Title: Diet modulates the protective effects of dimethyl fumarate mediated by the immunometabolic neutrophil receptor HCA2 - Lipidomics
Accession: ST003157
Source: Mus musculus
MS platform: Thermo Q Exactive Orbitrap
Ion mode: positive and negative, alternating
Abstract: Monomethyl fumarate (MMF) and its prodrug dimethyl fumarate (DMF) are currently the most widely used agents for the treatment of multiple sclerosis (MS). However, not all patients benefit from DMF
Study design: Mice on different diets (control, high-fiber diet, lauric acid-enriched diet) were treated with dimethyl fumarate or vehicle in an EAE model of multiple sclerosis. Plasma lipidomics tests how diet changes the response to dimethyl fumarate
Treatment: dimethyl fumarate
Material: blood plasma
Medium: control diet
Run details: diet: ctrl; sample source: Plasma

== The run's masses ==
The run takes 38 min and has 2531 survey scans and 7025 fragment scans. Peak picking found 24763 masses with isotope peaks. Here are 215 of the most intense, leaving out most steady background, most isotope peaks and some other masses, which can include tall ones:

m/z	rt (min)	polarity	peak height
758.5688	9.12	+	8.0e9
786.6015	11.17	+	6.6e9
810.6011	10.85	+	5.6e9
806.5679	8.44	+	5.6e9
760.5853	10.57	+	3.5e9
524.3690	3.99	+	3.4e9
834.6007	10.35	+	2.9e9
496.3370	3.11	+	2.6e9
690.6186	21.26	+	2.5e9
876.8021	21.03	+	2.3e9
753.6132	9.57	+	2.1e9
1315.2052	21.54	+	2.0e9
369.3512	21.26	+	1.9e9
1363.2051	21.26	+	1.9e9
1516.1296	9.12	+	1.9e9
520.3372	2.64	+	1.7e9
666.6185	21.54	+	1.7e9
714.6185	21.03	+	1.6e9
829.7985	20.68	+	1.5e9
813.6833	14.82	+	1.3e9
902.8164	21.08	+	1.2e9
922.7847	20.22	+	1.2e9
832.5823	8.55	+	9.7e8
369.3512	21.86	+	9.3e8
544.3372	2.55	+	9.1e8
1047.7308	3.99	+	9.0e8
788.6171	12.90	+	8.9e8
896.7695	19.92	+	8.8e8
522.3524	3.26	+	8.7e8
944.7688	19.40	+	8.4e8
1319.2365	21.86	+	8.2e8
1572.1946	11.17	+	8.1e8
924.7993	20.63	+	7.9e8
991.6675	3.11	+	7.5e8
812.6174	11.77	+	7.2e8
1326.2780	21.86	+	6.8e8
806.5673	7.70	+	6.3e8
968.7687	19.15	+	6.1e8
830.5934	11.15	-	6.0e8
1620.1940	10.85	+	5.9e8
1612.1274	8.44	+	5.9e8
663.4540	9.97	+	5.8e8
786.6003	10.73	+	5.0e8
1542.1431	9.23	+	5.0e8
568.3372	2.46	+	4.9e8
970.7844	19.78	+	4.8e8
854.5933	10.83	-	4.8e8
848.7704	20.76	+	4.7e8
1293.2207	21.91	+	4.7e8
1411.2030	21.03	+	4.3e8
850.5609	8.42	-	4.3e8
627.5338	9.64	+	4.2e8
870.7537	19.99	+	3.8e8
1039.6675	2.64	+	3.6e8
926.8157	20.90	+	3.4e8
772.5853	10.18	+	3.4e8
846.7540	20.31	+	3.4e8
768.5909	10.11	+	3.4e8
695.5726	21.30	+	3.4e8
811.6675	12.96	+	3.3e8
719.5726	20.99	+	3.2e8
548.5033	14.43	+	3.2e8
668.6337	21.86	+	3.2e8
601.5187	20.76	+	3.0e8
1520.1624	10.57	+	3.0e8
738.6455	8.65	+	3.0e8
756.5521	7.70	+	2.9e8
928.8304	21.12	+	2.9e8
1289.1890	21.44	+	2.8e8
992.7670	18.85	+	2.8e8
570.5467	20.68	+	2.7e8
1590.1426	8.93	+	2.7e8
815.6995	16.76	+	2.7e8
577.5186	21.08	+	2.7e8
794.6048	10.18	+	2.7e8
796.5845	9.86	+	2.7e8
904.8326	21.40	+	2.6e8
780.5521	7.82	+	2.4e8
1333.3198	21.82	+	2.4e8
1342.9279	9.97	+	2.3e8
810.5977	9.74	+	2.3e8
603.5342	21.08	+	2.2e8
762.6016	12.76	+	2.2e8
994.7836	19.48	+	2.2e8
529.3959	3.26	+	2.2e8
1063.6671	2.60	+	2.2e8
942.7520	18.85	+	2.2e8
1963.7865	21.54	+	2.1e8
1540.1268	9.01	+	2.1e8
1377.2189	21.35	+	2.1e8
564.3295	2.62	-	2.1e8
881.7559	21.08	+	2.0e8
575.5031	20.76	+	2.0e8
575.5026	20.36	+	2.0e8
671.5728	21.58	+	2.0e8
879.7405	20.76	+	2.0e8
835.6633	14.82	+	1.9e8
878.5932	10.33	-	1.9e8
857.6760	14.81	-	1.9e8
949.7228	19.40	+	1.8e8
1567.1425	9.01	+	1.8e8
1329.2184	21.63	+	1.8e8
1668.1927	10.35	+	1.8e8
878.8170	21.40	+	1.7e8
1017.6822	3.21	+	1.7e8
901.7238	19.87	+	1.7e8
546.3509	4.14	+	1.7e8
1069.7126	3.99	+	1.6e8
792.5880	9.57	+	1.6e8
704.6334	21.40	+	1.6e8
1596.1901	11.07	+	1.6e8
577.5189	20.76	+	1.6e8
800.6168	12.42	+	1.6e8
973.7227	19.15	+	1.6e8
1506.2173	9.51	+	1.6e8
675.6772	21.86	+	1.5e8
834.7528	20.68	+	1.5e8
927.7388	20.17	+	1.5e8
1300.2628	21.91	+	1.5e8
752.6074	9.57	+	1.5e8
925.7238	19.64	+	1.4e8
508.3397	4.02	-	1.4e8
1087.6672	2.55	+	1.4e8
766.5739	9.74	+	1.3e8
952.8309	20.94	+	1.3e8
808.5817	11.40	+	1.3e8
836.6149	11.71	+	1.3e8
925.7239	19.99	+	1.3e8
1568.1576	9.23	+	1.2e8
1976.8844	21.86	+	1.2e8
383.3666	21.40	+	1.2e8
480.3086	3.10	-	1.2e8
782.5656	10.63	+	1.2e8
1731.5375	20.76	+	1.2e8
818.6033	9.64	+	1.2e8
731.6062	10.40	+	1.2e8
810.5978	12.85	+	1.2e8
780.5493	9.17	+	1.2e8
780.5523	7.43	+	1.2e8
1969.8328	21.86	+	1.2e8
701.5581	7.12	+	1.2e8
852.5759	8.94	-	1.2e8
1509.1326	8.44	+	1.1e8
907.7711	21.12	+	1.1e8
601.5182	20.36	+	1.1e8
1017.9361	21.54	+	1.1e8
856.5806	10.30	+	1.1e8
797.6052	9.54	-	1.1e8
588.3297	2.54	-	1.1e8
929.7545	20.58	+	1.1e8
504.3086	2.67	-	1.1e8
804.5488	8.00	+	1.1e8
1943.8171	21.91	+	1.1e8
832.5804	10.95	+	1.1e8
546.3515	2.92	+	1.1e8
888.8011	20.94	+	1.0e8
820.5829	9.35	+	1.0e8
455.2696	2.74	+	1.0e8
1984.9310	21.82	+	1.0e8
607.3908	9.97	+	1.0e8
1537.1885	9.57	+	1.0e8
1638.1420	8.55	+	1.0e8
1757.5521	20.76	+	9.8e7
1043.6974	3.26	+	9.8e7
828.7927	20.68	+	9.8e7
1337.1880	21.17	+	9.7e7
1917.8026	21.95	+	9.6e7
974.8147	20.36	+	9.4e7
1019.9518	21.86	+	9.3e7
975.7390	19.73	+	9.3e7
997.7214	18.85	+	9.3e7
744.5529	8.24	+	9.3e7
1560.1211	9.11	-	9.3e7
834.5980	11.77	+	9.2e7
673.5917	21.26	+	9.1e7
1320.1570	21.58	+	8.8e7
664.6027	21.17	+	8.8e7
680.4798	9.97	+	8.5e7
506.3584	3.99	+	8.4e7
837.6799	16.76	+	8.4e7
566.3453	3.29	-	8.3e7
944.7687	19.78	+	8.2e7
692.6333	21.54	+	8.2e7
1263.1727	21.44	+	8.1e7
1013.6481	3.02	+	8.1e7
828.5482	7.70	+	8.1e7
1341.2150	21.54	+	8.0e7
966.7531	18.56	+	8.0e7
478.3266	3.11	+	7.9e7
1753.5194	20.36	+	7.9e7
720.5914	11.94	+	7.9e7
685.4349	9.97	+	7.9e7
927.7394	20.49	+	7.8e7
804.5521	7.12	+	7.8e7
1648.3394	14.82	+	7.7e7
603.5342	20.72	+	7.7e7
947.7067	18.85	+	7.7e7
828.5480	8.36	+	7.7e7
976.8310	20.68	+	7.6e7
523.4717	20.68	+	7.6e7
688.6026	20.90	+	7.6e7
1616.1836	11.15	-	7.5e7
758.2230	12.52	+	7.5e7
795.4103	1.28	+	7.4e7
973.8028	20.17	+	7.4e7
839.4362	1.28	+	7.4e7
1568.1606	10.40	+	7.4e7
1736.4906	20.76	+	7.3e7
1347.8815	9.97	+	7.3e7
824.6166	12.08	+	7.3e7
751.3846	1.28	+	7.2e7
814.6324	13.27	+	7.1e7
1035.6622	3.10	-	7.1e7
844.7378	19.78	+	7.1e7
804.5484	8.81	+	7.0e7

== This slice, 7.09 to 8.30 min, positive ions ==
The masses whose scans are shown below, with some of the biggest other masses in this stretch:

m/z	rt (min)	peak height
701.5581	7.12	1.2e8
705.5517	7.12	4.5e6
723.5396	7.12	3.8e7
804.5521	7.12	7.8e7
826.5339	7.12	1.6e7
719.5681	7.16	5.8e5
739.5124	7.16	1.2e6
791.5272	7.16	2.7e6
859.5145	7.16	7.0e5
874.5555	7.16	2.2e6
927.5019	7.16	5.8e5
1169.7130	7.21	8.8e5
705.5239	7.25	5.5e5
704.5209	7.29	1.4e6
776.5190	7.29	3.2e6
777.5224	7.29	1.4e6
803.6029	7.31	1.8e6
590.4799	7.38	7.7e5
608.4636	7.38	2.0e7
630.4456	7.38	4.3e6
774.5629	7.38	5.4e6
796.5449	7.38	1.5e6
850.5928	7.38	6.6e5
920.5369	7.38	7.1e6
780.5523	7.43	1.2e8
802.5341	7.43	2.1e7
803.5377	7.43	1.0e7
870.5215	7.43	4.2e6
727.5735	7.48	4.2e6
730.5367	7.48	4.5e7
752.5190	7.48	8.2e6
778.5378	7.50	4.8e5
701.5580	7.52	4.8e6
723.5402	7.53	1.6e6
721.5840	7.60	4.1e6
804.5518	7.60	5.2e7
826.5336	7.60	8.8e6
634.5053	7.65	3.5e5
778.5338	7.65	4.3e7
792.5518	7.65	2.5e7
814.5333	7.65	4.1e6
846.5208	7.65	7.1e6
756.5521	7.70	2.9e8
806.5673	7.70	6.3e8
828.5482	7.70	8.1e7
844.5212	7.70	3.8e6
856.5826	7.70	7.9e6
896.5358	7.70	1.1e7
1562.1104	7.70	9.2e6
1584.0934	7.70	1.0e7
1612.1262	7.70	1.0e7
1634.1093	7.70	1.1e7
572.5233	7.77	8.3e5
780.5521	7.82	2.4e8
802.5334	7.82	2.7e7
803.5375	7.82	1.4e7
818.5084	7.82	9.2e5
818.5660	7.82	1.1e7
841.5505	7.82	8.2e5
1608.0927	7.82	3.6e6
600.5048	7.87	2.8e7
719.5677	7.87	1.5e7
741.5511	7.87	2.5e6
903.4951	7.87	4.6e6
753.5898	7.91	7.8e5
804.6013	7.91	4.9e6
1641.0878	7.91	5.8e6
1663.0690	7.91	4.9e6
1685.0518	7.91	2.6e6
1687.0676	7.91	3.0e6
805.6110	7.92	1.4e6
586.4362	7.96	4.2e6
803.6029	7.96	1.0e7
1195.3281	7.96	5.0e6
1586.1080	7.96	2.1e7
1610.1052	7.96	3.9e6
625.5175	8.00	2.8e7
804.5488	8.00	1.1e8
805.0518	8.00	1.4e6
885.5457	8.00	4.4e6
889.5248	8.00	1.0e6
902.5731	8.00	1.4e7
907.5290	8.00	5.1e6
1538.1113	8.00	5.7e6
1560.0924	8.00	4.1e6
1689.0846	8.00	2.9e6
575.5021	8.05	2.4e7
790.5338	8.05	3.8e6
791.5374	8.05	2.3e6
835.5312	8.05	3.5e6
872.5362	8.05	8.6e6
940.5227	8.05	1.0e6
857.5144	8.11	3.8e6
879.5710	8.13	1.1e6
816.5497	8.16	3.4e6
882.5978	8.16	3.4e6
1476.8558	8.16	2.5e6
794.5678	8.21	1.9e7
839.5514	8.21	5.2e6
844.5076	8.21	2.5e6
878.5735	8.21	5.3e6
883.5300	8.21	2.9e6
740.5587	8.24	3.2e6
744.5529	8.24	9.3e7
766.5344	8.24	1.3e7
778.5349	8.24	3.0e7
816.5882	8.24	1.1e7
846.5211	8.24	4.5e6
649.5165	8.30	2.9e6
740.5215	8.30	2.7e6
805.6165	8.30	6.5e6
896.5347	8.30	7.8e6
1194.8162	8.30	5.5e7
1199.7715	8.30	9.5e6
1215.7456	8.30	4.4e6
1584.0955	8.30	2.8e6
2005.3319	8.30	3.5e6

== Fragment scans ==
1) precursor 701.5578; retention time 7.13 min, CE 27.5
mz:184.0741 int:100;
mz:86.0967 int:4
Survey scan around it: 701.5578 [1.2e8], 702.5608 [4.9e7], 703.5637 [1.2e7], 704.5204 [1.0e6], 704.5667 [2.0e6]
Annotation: [M+H]+ of SM 34:2;O2, C39H77N2O6P.
Annotated peaks: 184.0741: C5H15NO4P+

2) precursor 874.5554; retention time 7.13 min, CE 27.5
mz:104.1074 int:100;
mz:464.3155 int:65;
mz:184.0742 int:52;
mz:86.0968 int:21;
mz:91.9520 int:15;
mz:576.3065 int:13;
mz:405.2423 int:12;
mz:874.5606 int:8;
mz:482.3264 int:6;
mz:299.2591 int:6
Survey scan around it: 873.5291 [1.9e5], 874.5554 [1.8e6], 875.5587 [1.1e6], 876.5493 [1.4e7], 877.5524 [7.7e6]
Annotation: Fragments with one fitting formula: 104.1074 C5H14NO+, 86.0968 C5H12N+. Commonly read as 104.1074 (choline), though other structures fit. No formula scored well. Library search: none.

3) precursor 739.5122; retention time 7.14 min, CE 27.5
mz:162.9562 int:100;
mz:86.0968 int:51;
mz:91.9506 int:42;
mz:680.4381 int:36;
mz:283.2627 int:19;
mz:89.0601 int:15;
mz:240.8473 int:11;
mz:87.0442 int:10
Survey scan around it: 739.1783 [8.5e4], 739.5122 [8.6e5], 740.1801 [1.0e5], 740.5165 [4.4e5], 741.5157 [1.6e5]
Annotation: Comes out with scan 1, and together they fit one molecule, C39H77N2O6P, as [M+H]+ there and [M+K]+ here. Probably SM 34:2;O2, C39H77N2O6P, as [M+K]+. Another ion of the same compound would help confirm this.
Annotated peaks: 283.2627: C18H35O2+; 162.9562: C2H5KO4P+; 87.0442: C4H7O2+; 86.0968: C5H12N+

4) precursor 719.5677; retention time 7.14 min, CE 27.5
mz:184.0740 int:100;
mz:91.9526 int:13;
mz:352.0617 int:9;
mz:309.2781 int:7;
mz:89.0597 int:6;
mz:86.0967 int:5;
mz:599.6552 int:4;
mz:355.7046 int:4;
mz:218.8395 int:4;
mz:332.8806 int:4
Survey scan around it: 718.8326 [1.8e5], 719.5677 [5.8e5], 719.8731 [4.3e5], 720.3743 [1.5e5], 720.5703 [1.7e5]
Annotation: Ion formula probably C39H80N2O7P+.
Annotated peaks: 309.2781: C20H37O2+; 184.0740: C5H15NO4P+; 86.0967: C5H12N+

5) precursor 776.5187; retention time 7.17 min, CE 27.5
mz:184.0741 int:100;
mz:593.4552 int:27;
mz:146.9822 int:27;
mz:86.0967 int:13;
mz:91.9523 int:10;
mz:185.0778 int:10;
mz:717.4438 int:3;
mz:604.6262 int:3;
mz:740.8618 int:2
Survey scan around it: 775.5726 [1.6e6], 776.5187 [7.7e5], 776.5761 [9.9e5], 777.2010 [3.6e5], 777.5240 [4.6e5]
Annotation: The ion is C42H76NNaO8P+. Likely class: Glycerophospholipids. This scan alone may not settle the call. The spectrum may be mixed.
Annotated peaks: 146.9822: C2H5NaO4P+; 86.0967: C5H12N+

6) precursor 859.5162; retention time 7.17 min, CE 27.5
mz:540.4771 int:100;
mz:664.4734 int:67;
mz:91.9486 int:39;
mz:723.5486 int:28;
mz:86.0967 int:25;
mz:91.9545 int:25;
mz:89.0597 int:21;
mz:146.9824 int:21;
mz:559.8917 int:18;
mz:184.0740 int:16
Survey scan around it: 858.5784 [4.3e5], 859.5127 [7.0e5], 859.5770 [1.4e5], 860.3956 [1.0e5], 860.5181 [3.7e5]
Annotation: Fragments with one fitting formula: 89.0597 C4H9O2+, 86.0967 C5H12N+. Commonly read as 89.0597 (polyethylene glycol unit), though other structures fit. No formula scored well. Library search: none.

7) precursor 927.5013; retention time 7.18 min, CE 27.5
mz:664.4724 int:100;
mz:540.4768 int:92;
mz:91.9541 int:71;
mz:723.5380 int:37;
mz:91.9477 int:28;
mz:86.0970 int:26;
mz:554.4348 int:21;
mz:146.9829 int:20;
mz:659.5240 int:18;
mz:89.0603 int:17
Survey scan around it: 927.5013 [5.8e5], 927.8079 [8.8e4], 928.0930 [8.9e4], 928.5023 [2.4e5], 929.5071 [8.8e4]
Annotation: Fragments with one fitting formula: 89.0603 C4H9O2+, 86.0970 C5H12N+. Commonly read as 89.0603 (polyethylene glycol unit), 86.0970 (leucine or isoleucine immonium), though other structures fit. No formula scored well. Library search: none.

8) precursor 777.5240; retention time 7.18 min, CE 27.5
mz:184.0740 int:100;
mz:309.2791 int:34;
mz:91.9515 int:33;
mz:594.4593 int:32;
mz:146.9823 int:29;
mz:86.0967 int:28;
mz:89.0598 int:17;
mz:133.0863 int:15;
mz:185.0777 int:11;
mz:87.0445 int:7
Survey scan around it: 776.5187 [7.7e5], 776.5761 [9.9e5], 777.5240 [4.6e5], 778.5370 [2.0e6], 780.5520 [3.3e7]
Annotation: Ion formula probably C42H76NNaO8P+. What was isolated is the M+1 isotope of that ion. The spectrum may be mixed.

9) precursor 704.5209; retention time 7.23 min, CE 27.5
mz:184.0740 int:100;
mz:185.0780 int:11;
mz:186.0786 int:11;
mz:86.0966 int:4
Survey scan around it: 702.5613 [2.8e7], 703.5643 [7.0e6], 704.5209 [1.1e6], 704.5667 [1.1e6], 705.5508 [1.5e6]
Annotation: C38H75NO8P+; most likely C38H74NO8P as [M+H]+. No structure assigned. Likely class: Glycerophospholipids.
Annotated peaks: 184.0740: C5H15NO4P+; 86.0966: C5H12N+

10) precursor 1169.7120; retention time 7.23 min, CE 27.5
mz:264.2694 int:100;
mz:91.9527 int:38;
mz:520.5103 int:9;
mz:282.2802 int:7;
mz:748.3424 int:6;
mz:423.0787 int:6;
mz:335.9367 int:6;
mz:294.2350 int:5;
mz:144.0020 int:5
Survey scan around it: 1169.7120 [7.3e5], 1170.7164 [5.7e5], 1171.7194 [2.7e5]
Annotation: [M+H]+ of C57H104N2O22; a weak lead is CCCCCCCCCCCCCC=CC(O)C(COC1OC(CO)C(OC2OC(CO)C(O)C(OC3(C(=O)O)CC(O)C(NC(=O)CO)C(C(O)C(O)CO)O3)C2O)C(O)C1O)NC(=O)CCCCCCCCCCCCCCC or something close to it.
Annotated peaks: 748.3424: C27H58NO22+; 282.2802: C18H36NO+; 264.2694: C18H34N+
Candidates for C57H104N2O22 [M+H]+, with the chance of each: 16% CCCCCCCCCCCCCC=CC(O)C(COC1OC(CO)C(OC2OC(CO)C(O)C(OC3(C(=O)O)CC(O)C(NC(=O)CO)C(C(O)C(O)CO)O3)C2O)C(O)C1O)NC(=O)CCCCCCCCCCCCCCC; 84% none of these

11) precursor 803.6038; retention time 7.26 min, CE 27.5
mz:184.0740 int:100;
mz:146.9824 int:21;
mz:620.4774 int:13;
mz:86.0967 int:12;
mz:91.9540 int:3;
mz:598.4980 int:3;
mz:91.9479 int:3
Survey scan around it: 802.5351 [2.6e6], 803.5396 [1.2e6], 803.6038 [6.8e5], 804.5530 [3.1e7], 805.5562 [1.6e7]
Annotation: Tentatively the lipid SM 42:7;O2 (C47H83N2O6P, [M+H]+). The spectrum may be mixed.
Annotated peaks: 184.0740: C5H15NO4P+; 86.0967: C5H12N+

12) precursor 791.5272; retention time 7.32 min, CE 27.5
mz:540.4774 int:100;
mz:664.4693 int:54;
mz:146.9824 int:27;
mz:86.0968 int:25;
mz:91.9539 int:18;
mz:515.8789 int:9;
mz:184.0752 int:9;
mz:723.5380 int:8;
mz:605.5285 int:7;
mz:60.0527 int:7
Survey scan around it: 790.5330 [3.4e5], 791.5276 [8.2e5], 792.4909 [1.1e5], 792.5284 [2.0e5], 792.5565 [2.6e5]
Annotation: Fragments with one fitting formula: 86.0968 C5H12N+. No formula scored well. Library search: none.

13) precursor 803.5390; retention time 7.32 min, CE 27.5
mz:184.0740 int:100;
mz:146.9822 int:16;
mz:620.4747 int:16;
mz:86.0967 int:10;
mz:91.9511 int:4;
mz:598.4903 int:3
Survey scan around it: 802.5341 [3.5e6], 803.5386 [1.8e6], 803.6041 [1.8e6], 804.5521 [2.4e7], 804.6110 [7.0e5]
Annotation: The ion is C44H78NNaO8P+. What was isolated is the M+1 isotope of that ion. The spectrum may be mixed.

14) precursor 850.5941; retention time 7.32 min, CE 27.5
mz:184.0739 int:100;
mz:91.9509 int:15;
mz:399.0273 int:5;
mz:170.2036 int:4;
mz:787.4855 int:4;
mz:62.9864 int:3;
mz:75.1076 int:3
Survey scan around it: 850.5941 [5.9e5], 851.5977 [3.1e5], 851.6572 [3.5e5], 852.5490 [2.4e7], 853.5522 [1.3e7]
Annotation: C48H85NO9P+; most likely C48H84NO9P as [M+H]+. No structure assigned. Likely class: Glycerophospholipids.
Annotated peaks: 184.0739: C5H15NO4P+

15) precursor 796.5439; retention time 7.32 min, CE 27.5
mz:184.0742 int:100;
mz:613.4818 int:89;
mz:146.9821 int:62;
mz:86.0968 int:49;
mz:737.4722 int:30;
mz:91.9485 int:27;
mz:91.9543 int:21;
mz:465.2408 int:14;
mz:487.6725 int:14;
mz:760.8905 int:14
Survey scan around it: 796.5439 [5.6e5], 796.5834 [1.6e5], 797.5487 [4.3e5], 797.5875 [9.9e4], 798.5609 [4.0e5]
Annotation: Ion formula probably C42H80NNaO9P+. Another ion of the same compound would help confirm this.
Annotated peaks: 737.4722: C39H71NaO9P+; 465.2408: C23H39NaO6P+; 146.9821: C2H5NaO4P+; 86.0968: C5H12N+

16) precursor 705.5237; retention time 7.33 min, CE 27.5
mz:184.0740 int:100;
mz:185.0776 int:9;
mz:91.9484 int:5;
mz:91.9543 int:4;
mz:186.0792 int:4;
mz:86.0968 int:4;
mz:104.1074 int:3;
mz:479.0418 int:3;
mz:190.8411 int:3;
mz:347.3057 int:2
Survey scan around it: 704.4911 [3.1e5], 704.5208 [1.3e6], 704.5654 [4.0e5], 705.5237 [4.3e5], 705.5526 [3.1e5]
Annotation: [M+H]+ of PC 30:1, C38H74NO8P. What was isolated is the M+1 isotope of that ion. The spectrum may be mixed.

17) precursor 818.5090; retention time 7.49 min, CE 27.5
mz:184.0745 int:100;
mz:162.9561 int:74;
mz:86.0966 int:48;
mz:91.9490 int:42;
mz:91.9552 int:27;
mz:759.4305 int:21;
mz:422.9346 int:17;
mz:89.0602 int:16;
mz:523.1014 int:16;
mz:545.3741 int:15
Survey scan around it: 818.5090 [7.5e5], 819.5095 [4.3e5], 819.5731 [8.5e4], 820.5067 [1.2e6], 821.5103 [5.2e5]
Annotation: [M+K]+ of PC 36:5, C44H78NO8P. Another ion of the same compound would help confirm this.
Annotated peaks: 162.9561: C2H5KO4P+; 86.0966: C5H12N+

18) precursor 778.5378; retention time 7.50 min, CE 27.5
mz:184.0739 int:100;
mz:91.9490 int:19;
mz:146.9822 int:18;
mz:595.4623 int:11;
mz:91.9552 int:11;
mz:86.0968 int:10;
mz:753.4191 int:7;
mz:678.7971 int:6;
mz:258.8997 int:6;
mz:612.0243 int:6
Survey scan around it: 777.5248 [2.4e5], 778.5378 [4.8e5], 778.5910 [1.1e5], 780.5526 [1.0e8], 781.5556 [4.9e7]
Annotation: C44H77NO8P+; most likely C44H76NO8P as [M+H]+. No structure assigned. Likely class: Glycerophospholipids.
Annotated peaks: 184.0739: C5H15NO4P+; 86.0968: C5H12N+

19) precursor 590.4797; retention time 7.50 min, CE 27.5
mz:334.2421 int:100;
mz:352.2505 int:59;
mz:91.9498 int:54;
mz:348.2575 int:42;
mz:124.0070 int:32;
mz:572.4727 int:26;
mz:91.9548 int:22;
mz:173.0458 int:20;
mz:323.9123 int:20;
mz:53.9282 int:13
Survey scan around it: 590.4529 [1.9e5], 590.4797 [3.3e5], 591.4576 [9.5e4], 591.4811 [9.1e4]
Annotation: C33H68NO5S+; most likely C33H67NO5S as [M+H]+. No structure assigned. Likely class: Fatty Acyls. This scan alone may not settle the call.
Annotated peaks: 572.4727: C33H66NO4S+; 352.2505: C17H38NO4S+; 348.2575: C18H38NO3S+; 334.2421: C17H36NO3S+; 173.0458: C7H9O5+; 124.0070: C2H6NO3S+
Candidates for C33H67NO5S [M+H]+, with the chance of each: 41% 2-(hexadecanoylamino)-3-hydroxyheptadecane-1-sulfonic acid, CCCCCCCCCCCCCCCC(=O)NC(CS(=O)(=O)O)C(O)CCCCCCCCCCCCCC; 4% CC(C)CCCCCCCCCCCCC(=O)NC(CS(=O)(=O)O)C(O)CCCCCCCCCCCC(C)C (in silico); 55% none of these

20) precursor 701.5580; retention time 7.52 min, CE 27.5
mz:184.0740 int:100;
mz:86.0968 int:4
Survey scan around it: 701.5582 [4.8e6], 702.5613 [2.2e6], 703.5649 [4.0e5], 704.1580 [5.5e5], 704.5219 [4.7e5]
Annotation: [M+H]+ of SM 34:2;O2, C39H77N2O6P.
Annotated peaks: 184.0740: C5H15NO4P+

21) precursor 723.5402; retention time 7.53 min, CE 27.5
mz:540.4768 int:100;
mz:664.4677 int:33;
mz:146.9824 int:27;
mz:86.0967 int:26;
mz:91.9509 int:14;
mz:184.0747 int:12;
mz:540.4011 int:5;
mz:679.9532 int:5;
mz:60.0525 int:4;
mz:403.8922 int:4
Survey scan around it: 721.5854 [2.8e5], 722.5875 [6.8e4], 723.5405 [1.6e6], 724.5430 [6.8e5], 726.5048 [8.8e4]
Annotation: [M+Na]+ of SM 34:2;O2, C39H77N2O6P.
Annotated peaks: 664.4677: C36H68NNaO6P+; 146.9824: C2H5NaO4P+; 86.0967: C5H12N+

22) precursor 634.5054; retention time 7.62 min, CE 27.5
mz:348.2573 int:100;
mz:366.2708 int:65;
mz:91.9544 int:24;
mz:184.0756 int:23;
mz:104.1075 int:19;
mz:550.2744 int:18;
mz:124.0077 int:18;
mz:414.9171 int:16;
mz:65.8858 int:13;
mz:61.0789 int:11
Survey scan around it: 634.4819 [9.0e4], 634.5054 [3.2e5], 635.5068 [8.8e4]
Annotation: Fragments with one fitting formula: 104.1075 C5H14NO+. Commonly read as 104.1075 (choline), though other structures fit. Candidate ion formulas, none certain: C35H72NO6S+, score 0.19. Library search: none.

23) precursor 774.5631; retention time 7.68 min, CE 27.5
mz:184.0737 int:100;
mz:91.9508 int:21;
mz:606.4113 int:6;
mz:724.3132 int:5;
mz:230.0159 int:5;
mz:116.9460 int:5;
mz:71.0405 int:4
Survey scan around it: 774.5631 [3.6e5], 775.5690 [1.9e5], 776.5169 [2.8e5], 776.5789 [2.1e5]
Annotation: Probably PC 34:2;O, C42H80NO9P, as [M+H]+.
Annotated peaks: 606.4113: C31H61NO8P+; 184.0737: C5H15NO4P+

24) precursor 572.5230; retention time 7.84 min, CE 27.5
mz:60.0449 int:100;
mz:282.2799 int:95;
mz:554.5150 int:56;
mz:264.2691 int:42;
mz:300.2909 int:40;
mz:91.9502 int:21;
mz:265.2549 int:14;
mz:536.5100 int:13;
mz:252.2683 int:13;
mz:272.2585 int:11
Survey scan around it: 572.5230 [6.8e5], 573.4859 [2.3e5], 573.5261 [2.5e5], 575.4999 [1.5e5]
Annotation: The ion is C34H70NO5+. Likely class: Sphingolipids.
Annotated peaks: 554.5150: C34H68NO4+; 300.2909: C18H38NO2+; 282.2799: C18H36NO+; 272.2585: C16H34NO2+; 265.2549: C18H33O+; 264.2691: C18H34N+; 252.2683: C17H34N+; 60.0449: C2H6NO+

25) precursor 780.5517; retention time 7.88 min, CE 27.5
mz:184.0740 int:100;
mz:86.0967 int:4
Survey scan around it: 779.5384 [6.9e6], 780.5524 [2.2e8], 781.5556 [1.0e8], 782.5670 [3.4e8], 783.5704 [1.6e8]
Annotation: This mass peaks at the same time as that of scan 17, and together they fit one molecule, C44H78NO8P, as [M+K]+ there and [M+H]+ here. Level 3: PC 36:5 | C44H78NO8P | [M+H]+.
Annotated peaks: 184.0740: C5H15NO4P+; 86.0967: C5H12N+

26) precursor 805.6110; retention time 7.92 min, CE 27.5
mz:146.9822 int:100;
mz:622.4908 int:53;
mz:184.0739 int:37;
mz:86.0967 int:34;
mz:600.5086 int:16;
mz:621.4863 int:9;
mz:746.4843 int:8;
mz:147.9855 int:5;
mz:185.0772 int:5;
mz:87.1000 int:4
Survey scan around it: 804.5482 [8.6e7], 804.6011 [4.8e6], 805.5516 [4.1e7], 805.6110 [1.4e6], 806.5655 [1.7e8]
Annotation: Ion formula probably C44H87NO9P+. What was isolated is the M+1 isotope of that ion. The spectrum may be mixed.

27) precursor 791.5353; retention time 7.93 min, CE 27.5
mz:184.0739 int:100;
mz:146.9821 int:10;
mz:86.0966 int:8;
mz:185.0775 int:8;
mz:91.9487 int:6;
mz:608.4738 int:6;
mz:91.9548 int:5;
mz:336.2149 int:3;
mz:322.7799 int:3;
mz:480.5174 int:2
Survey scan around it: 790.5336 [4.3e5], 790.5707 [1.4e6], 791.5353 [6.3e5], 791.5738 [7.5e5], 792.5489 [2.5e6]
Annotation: Ion formula probably C43H78NNaO8P+. What was isolated is the M+1 isotope of that ion. The spectrum may be mixed.

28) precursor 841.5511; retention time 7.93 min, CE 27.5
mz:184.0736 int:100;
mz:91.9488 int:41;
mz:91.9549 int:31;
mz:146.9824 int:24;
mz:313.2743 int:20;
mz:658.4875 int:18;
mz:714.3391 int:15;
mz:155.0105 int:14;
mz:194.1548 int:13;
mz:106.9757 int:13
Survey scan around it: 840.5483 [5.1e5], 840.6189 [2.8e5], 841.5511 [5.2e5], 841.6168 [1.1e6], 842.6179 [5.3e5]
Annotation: Ion formula probably C47H80NNaO8P+. What was isolated is the M+1 isotope of that ion. The spectrum may be mixed.

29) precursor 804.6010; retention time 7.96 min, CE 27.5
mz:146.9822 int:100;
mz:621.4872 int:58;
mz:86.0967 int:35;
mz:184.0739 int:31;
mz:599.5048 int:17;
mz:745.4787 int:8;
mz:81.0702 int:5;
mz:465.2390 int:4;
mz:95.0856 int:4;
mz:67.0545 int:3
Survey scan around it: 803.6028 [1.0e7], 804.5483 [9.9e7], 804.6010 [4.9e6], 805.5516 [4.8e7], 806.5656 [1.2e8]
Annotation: Fragments with one fitting formula: 86.0967 C5H12N+, 81.0702 C6H9+. No formula scored well. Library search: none. The spectrum may be mixed.

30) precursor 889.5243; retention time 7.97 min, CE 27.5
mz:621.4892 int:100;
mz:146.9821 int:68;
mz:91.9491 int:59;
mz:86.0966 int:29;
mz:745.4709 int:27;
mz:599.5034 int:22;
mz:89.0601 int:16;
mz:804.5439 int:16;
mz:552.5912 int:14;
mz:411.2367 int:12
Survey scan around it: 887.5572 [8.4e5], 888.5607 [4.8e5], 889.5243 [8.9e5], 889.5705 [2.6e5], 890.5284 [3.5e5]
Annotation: Fragments with one fitting formula: 89.0601 C4H9O2+, 86.0966 C5H12N+. Commonly read as 89.0601 (polyethylene glycol unit), 86.0966 (leucine or isoleucine immonium), though other structures fit. No formula scored well. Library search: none.

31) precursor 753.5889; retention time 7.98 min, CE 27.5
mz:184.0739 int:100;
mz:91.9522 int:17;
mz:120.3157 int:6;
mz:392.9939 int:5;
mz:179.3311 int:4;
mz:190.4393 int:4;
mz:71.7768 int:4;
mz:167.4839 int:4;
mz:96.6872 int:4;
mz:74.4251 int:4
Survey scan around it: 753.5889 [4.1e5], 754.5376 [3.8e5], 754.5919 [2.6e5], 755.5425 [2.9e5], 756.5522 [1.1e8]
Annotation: Probably SM 38:4;O2, C43H81N2O6P, as [M+H]+.
Annotated peaks: 184.0739: C5H15NO4P+

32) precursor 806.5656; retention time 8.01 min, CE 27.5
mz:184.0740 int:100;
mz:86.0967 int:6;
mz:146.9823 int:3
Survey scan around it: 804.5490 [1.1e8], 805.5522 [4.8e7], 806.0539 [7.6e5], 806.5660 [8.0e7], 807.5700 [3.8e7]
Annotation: [M+H]+ of PC 38:6, C46H80NO8P.
Annotated peaks: 184.0740: C5H15NO4P+; 86.0967: C5H12N+

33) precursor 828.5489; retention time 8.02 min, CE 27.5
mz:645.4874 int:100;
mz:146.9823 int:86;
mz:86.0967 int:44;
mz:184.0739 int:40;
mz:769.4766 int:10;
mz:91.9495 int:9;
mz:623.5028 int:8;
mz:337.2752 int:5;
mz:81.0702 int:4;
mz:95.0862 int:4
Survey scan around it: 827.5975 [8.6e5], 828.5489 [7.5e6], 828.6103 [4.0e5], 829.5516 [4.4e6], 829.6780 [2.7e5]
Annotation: Comes out with scan 32, and the two masses fit one molecule, C46H80NO8P, as [M+H]+ there and [M+Na]+ here. The ion is then C46H80NNaO8P+.
Annotated peaks: 769.4766: C43H71NaO8P+; 337.2752: C21H37O3+; 146.9823: C2H5NaO4P+; 86.0967: C5H12N+; 81.0702: C6H9+

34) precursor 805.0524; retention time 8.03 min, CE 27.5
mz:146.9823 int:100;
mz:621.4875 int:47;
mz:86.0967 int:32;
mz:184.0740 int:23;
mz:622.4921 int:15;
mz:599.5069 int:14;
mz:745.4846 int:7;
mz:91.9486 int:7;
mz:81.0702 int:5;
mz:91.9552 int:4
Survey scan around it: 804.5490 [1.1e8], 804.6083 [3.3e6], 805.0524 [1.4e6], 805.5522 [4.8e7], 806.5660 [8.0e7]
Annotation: Fragments with one fitting formula: 86.0967 C5H12N+, 81.0702 C6H9+. No formula scored well. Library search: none. The spectrum may be mixed.

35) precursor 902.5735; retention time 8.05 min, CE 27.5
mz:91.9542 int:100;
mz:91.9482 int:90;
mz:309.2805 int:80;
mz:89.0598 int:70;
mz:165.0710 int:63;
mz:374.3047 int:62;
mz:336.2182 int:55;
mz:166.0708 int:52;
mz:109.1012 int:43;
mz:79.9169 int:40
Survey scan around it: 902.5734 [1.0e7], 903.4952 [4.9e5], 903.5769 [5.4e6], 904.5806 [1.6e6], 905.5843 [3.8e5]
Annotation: Ion formula probably C47H85NO13P+. Another ion of the same compound would help confirm this.
Annotated peaks: 374.3047: C24H40NO2+; 336.2182: C19H30NO4+; 309.2805: C20H37O2+; 166.0708: C5H12NO5+; 165.0710: C13H9+; 109.1012: C8H13+

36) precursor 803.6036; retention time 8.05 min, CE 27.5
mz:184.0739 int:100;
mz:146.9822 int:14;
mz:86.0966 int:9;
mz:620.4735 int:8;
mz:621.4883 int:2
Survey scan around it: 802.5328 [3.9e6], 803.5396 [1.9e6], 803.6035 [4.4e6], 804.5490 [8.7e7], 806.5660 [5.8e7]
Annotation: Tentatively the lipid SM 42:7;O2 (C47H83N2O6P, [M+H]+).
Annotated peaks: 184.0739: C5H15NO4P+; 86.0966: C5H12N+

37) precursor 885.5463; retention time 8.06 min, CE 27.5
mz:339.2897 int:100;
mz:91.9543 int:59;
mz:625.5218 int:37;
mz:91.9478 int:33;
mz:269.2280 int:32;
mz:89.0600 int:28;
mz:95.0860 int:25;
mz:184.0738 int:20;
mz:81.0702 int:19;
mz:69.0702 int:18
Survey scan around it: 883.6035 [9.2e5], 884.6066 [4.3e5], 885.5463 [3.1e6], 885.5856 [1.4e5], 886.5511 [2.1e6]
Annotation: Ion formula probably C47H82O13P+.
Annotated peaks: 339.2897: C21H39O3+; 269.2280: C20H29+; 95.0860: C7H11+; 81.0702: C6H9+; 69.0702: C5H9+

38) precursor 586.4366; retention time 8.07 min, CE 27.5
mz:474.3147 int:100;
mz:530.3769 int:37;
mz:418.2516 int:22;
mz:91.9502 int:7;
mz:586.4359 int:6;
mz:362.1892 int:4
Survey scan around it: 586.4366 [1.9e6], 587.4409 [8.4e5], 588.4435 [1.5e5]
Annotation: Mass differences fit C4H8 to 530.3769. Candidate ion formulas, none certain: C36H61NO3P+, score 0.10. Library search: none.

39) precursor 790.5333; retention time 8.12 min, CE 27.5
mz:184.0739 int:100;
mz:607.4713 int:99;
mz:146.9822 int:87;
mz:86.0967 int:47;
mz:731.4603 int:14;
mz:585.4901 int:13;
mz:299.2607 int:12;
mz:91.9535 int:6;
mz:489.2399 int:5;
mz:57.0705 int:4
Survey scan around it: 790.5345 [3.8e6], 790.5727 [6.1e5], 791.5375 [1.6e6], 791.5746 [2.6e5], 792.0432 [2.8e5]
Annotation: Ion formula probably C43H78NNaO8P+. Likely class: Glycerophospholipids.
Annotated peaks: 731.4603: C40H69NaO8P+; 489.2399: C25H39NaO6P+; 299.2607: C18H35O3+; 146.9822: C2H5NaO4P+; 86.0967: C5H12N+; 57.0705: C4H9+

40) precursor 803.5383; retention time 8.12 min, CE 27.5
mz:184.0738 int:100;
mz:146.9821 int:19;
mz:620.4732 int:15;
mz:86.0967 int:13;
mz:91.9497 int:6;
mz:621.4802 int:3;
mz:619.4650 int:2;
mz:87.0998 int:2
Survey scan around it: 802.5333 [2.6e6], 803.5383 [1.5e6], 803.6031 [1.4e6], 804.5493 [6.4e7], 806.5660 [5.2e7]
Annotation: The ion is C44H78NNaO8P+. Likely class: Glycerophospholipids. What was isolated is the M+1 isotope of that ion. The spectrum may be mixed.

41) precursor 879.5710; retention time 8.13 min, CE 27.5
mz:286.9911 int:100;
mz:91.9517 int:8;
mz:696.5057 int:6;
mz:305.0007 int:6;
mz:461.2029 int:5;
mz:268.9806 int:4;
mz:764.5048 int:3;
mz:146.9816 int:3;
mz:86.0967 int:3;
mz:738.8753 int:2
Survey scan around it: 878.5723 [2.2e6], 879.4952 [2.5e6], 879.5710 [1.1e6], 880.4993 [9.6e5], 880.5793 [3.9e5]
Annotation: Probably PC 42:9, C50H82NO8P, as [M+Na]+. What was isolated is the M+1 isotope of that ion. The spectrum may be mixed.

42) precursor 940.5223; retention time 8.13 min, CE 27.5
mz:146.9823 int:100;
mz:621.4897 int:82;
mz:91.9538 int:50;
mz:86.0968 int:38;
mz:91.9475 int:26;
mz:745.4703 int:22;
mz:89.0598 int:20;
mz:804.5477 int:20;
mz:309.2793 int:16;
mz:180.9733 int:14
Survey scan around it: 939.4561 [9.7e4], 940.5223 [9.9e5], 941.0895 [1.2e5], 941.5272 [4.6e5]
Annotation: Fragments with one fitting formula: 89.0598 C4H9O2+, 86.0968 C5H12N+. Commonly read as 89.0598 (polyethylene glycol unit), 86.0968 (leucine or isoleucine immonium), though other structures fit. No formula scored well. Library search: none.

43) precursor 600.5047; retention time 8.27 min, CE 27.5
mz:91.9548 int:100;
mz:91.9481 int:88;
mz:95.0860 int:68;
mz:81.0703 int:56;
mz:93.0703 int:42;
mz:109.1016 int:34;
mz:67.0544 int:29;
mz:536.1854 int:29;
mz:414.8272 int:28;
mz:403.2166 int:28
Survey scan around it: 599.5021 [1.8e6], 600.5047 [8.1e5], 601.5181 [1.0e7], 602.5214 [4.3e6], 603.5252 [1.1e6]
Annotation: Fragments with one fitting formula: 109.1016 C8H13+, 95.0860 C7H11+, 93.0703 C7H9+, 81.0703 C6H9+, 67.0544 C5H7+. No formula scored well. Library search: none.

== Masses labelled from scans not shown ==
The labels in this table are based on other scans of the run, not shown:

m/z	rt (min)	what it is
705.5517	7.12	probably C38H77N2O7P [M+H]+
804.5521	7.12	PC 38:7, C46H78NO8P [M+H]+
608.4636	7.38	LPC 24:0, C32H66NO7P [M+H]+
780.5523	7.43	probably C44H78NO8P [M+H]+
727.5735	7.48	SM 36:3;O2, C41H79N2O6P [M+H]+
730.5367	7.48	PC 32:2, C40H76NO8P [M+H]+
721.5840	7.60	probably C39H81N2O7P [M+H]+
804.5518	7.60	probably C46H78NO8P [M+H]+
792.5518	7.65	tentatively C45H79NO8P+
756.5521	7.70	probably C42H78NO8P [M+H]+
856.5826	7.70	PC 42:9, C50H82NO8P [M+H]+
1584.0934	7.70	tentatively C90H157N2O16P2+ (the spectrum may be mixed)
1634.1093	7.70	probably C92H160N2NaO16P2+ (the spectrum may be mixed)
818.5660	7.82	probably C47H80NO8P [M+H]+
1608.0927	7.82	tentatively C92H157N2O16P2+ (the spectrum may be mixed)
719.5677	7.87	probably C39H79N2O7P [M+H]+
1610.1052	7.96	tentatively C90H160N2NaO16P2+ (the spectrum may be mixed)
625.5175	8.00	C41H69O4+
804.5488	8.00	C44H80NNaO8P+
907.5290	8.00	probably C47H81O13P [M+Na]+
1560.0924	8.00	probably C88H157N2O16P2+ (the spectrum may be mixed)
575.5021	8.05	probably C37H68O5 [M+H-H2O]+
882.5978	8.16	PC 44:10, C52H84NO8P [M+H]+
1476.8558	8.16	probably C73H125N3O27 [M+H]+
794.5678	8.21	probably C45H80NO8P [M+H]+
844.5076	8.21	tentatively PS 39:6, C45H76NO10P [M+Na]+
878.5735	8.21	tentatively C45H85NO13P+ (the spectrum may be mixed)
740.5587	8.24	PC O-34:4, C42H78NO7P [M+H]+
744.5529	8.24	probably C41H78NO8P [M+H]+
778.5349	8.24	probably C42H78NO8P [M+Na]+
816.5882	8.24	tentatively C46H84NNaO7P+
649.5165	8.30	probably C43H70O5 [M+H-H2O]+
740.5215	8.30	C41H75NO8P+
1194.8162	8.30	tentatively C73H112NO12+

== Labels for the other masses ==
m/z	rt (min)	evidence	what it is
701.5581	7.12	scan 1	SM 34:2;O2, C39H77N2O6P [M+H]+
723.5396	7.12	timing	probably [M+Na]+ of the molecule that gives 701.5581 (SM 34:2;O2)
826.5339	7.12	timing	probably [M+Na]+ of the molecule that gives 804.5521 (PC 38:7)
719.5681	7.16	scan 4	tentatively C39H80N2O7P+
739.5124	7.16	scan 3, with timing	probably [M+K]+ of the molecule that gives 701.5581 (SM 34:2;O2)
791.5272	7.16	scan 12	unknown
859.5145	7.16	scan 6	unknown
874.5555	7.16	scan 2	unknown
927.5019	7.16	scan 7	unknown
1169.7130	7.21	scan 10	tentatively CCCCCCCCCCCCCC=CC(O)C(COC1OC(CO)C(OC2OC(CO)C(O)C(OC3(C(=O)O)CC(O)C(NC(=O)CO)C(C(O)C(O)CO)O3)C2O)C(O)C1O)NC(=O)CCCCCCCCCCCCCCC or an isomer, C57H104N2O22 [M+H]+
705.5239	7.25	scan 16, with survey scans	probably an isotope peak of 704.5209
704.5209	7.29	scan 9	probably C38H74NO8P [M+H]+
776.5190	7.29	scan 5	probably C42H76NNaO8P+ (the spectrum may be mixed)
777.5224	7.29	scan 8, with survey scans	probably an isotope peak of 776.5190
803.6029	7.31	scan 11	tentatively SM 42:7;O2, C47H83N2O6P [M+H]+ (the spectrum may be mixed)
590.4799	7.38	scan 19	probably C33H67NO5S [M+H]+
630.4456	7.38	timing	probably [M+Na]+ of the molecule that gives 608.4636 (LPC 24:0)
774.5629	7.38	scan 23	likely PC 34:2;O, C42H80NO9P [M+H]+
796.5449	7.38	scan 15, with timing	probably [M+Na]+ of the molecule that gives 774.5629 (likely PC 34:2;O)
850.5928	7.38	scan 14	probably C48H84NO9P [M+H]+
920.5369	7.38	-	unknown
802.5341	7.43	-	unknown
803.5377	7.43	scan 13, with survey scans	probably an isotope peak of 802.5341
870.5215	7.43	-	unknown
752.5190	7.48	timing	probably [M+Na]+ of the molecule that gives 730.5367 (PC 32:2)
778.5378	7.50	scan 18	probably C44H76NO8P [M+H]+
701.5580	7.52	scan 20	SM 34:2;O2, C39H77N2O6P [M+H]+
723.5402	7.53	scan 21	SM 34:2;O2, C39H77N2O6P [M+Na]+
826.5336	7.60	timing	probably [M+Na]+ of the molecule that gives 804.5518 (C46H78NO8P)
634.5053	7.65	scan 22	unknown
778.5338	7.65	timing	probably [M+Na]+ of the molecule that gives 756.5521 (C42H78NO8P)
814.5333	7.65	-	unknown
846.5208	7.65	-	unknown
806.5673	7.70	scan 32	PC 38:6, C46H80NO8P [M+H]+
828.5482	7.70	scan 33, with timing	probably [M+Na]+ of the molecule that gives 806.5673 (PC 38:6)
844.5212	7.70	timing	probably [M+K]+ of the molecule that gives 806.5673 (PC 38:6)
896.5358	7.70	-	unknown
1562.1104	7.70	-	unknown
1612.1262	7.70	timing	probably [2M+H]+ of the molecule that gives 806.5673 (PC 38:6)
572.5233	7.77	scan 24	C34H70NO5+
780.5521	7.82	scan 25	PC 36:5, C44H78NO8P [M+H]+
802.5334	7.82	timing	probably [M+Na]+ of the molecule that gives 780.5521 (PC 36:5)
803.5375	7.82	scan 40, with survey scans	probably an isotope peak of 802.5334
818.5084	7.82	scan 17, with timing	probably [M+K]+ of the molecule that gives 780.5521 (PC 36:5)
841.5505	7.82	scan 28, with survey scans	probably an isotope peak of 840.5491
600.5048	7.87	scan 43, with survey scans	probably an isotope peak of 599.5015
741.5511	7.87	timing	probably [M+Na]+ of the molecule that gives 719.5677 (C39H79N2O7P)
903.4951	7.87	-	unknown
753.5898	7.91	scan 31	likely SM 38:4;O2, C43H81N2O6P [M+H]+
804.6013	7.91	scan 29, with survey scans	probably an isotope peak of 803.6029
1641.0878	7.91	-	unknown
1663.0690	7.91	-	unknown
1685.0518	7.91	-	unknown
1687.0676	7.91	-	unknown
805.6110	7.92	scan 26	perhaps an isotope peak of C44H87NO9P+
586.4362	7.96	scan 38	unknown
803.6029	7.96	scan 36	tentatively SM 42:7;O2, C47H83N2O6P [M+H]+
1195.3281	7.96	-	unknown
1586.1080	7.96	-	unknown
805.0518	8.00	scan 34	unknown
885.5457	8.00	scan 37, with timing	probably [M+H]+ of the molecule that gives 907.5290 (C47H81O13P)
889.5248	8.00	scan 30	unknown
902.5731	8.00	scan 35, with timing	probably [M+NH4]+ of the molecule that gives 907.5290 (C47H81O13P)
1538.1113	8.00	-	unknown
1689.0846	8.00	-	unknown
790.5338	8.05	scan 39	tentatively C43H78NNaO8P+
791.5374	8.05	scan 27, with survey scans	probably an isotope peak of 790.5338
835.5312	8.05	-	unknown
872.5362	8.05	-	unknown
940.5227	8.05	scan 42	unknown
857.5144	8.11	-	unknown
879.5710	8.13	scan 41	perhaps an isotope peak of C50H82NNaO8P+
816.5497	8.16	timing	probably [M+Na]+ of the molecule that gives 794.5678 (C45H80NO8P)
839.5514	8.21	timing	probably [M+NH4]+ of the molecule that gives 844.5076 (tentatively PS 39:6)
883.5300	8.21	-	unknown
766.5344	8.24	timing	probably [M+Na]+ of the molecule that gives 744.5529 (C41H78NO8P)
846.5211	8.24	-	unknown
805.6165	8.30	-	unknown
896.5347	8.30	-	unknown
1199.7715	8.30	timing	probably [M+Na]+ of the molecule that gives 1194.8162 (tentatively C73H108O12)
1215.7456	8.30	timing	probably [M+K]+ of the molecule that gives 1194.8162 (tentatively C73H108O12)
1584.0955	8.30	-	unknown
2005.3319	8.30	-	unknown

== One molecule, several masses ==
- At 7.12 min, 3 masses probably come from one molecule, SM 34:2;O2 (C39H77N2O6P): 701.5581 [M+H]+, 723.5396 [M+Na]+ and 739.5124 [M+K]+.
- At 7.12 min, 2 masses probably come from one molecule, PC 38:7 (C46H78NO8P): 804.5521 [M+H]+ and 826.5339 [M+Na]+.
- At 7.38 min, 2 masses probably come from one molecule, likely PC 34:2;O (C42H80NO9P): 774.5629 [M+H]+ and 796.5449 [M+Na]+.
- At 7.38 min, 2 masses probably come from one molecule, LPC 24:0 (C32H66NO7P): 608.4636 [M+H]+ and 630.4456 [M+Na]+.
- At 7.48 min, 2 masses probably come from one molecule, PC 32:2 (C40H76NO8P): 730.5367 [M+H]+ and 752.5190 [M+Na]+.
- At 7.60 min, 2 masses probably come from one molecule, C46H78NO8P: 804.5518 [M+H]+ and 826.5336 [M+Na]+.
- At 7.70 min, 4 masses probably come from one molecule, PC 38:6 (C46H80NO8P): 806.5673 [M+H]+, 828.5482 [M+Na]+, 844.5212 [M+K]+ and 1612.1262 [2M+H]+.
- At 7.70 min, 2 masses probably come from one molecule, C42H78NO8P: 756.5521 [M+H]+ and 778.5338 [M+Na]+.
- At 7.82 min, 3 masses probably come from one molecule, PC 36:5 (C44H78NO8P): 780.5521 [M+H]+, 802.5334 [M+Na]+ and 818.5084 [M+K]+.
- At 7.87 min, 2 masses probably come from one molecule, C39H79N2O7P: 719.5677 [M+H]+ and 741.5511 [M+Na]+.
- At 8.00 min, 3 masses probably come from one molecule, C47H81O13P: 907.5290 [M+Na]+, 885.5457 [M+H]+ and 902.5731 [M+NH4]+.
- At 8.21 min, 2 masses probably come from one molecule, tentatively PS 39:6 (C45H76NO10P): 844.5076 [M+Na]+ and 839.5514 [M+NH4]+.
- At 8.21 min, 2 masses probably come from one molecule, C45H80NO8P: 794.5678 [M+H]+ and 816.5497 [M+Na]+.
- At 8.24 min, 2 masses probably come from one molecule, C41H78NO8P: 744.5529 [M+H]+ and 766.5344 [M+Na]+.
- At 8.30 min, 3 masses probably come from one molecule, C73H108O12: 1194.8162 [M+NH4]+, 1199.7715 [M+Na]+ and 1215.7456 [M+K]+.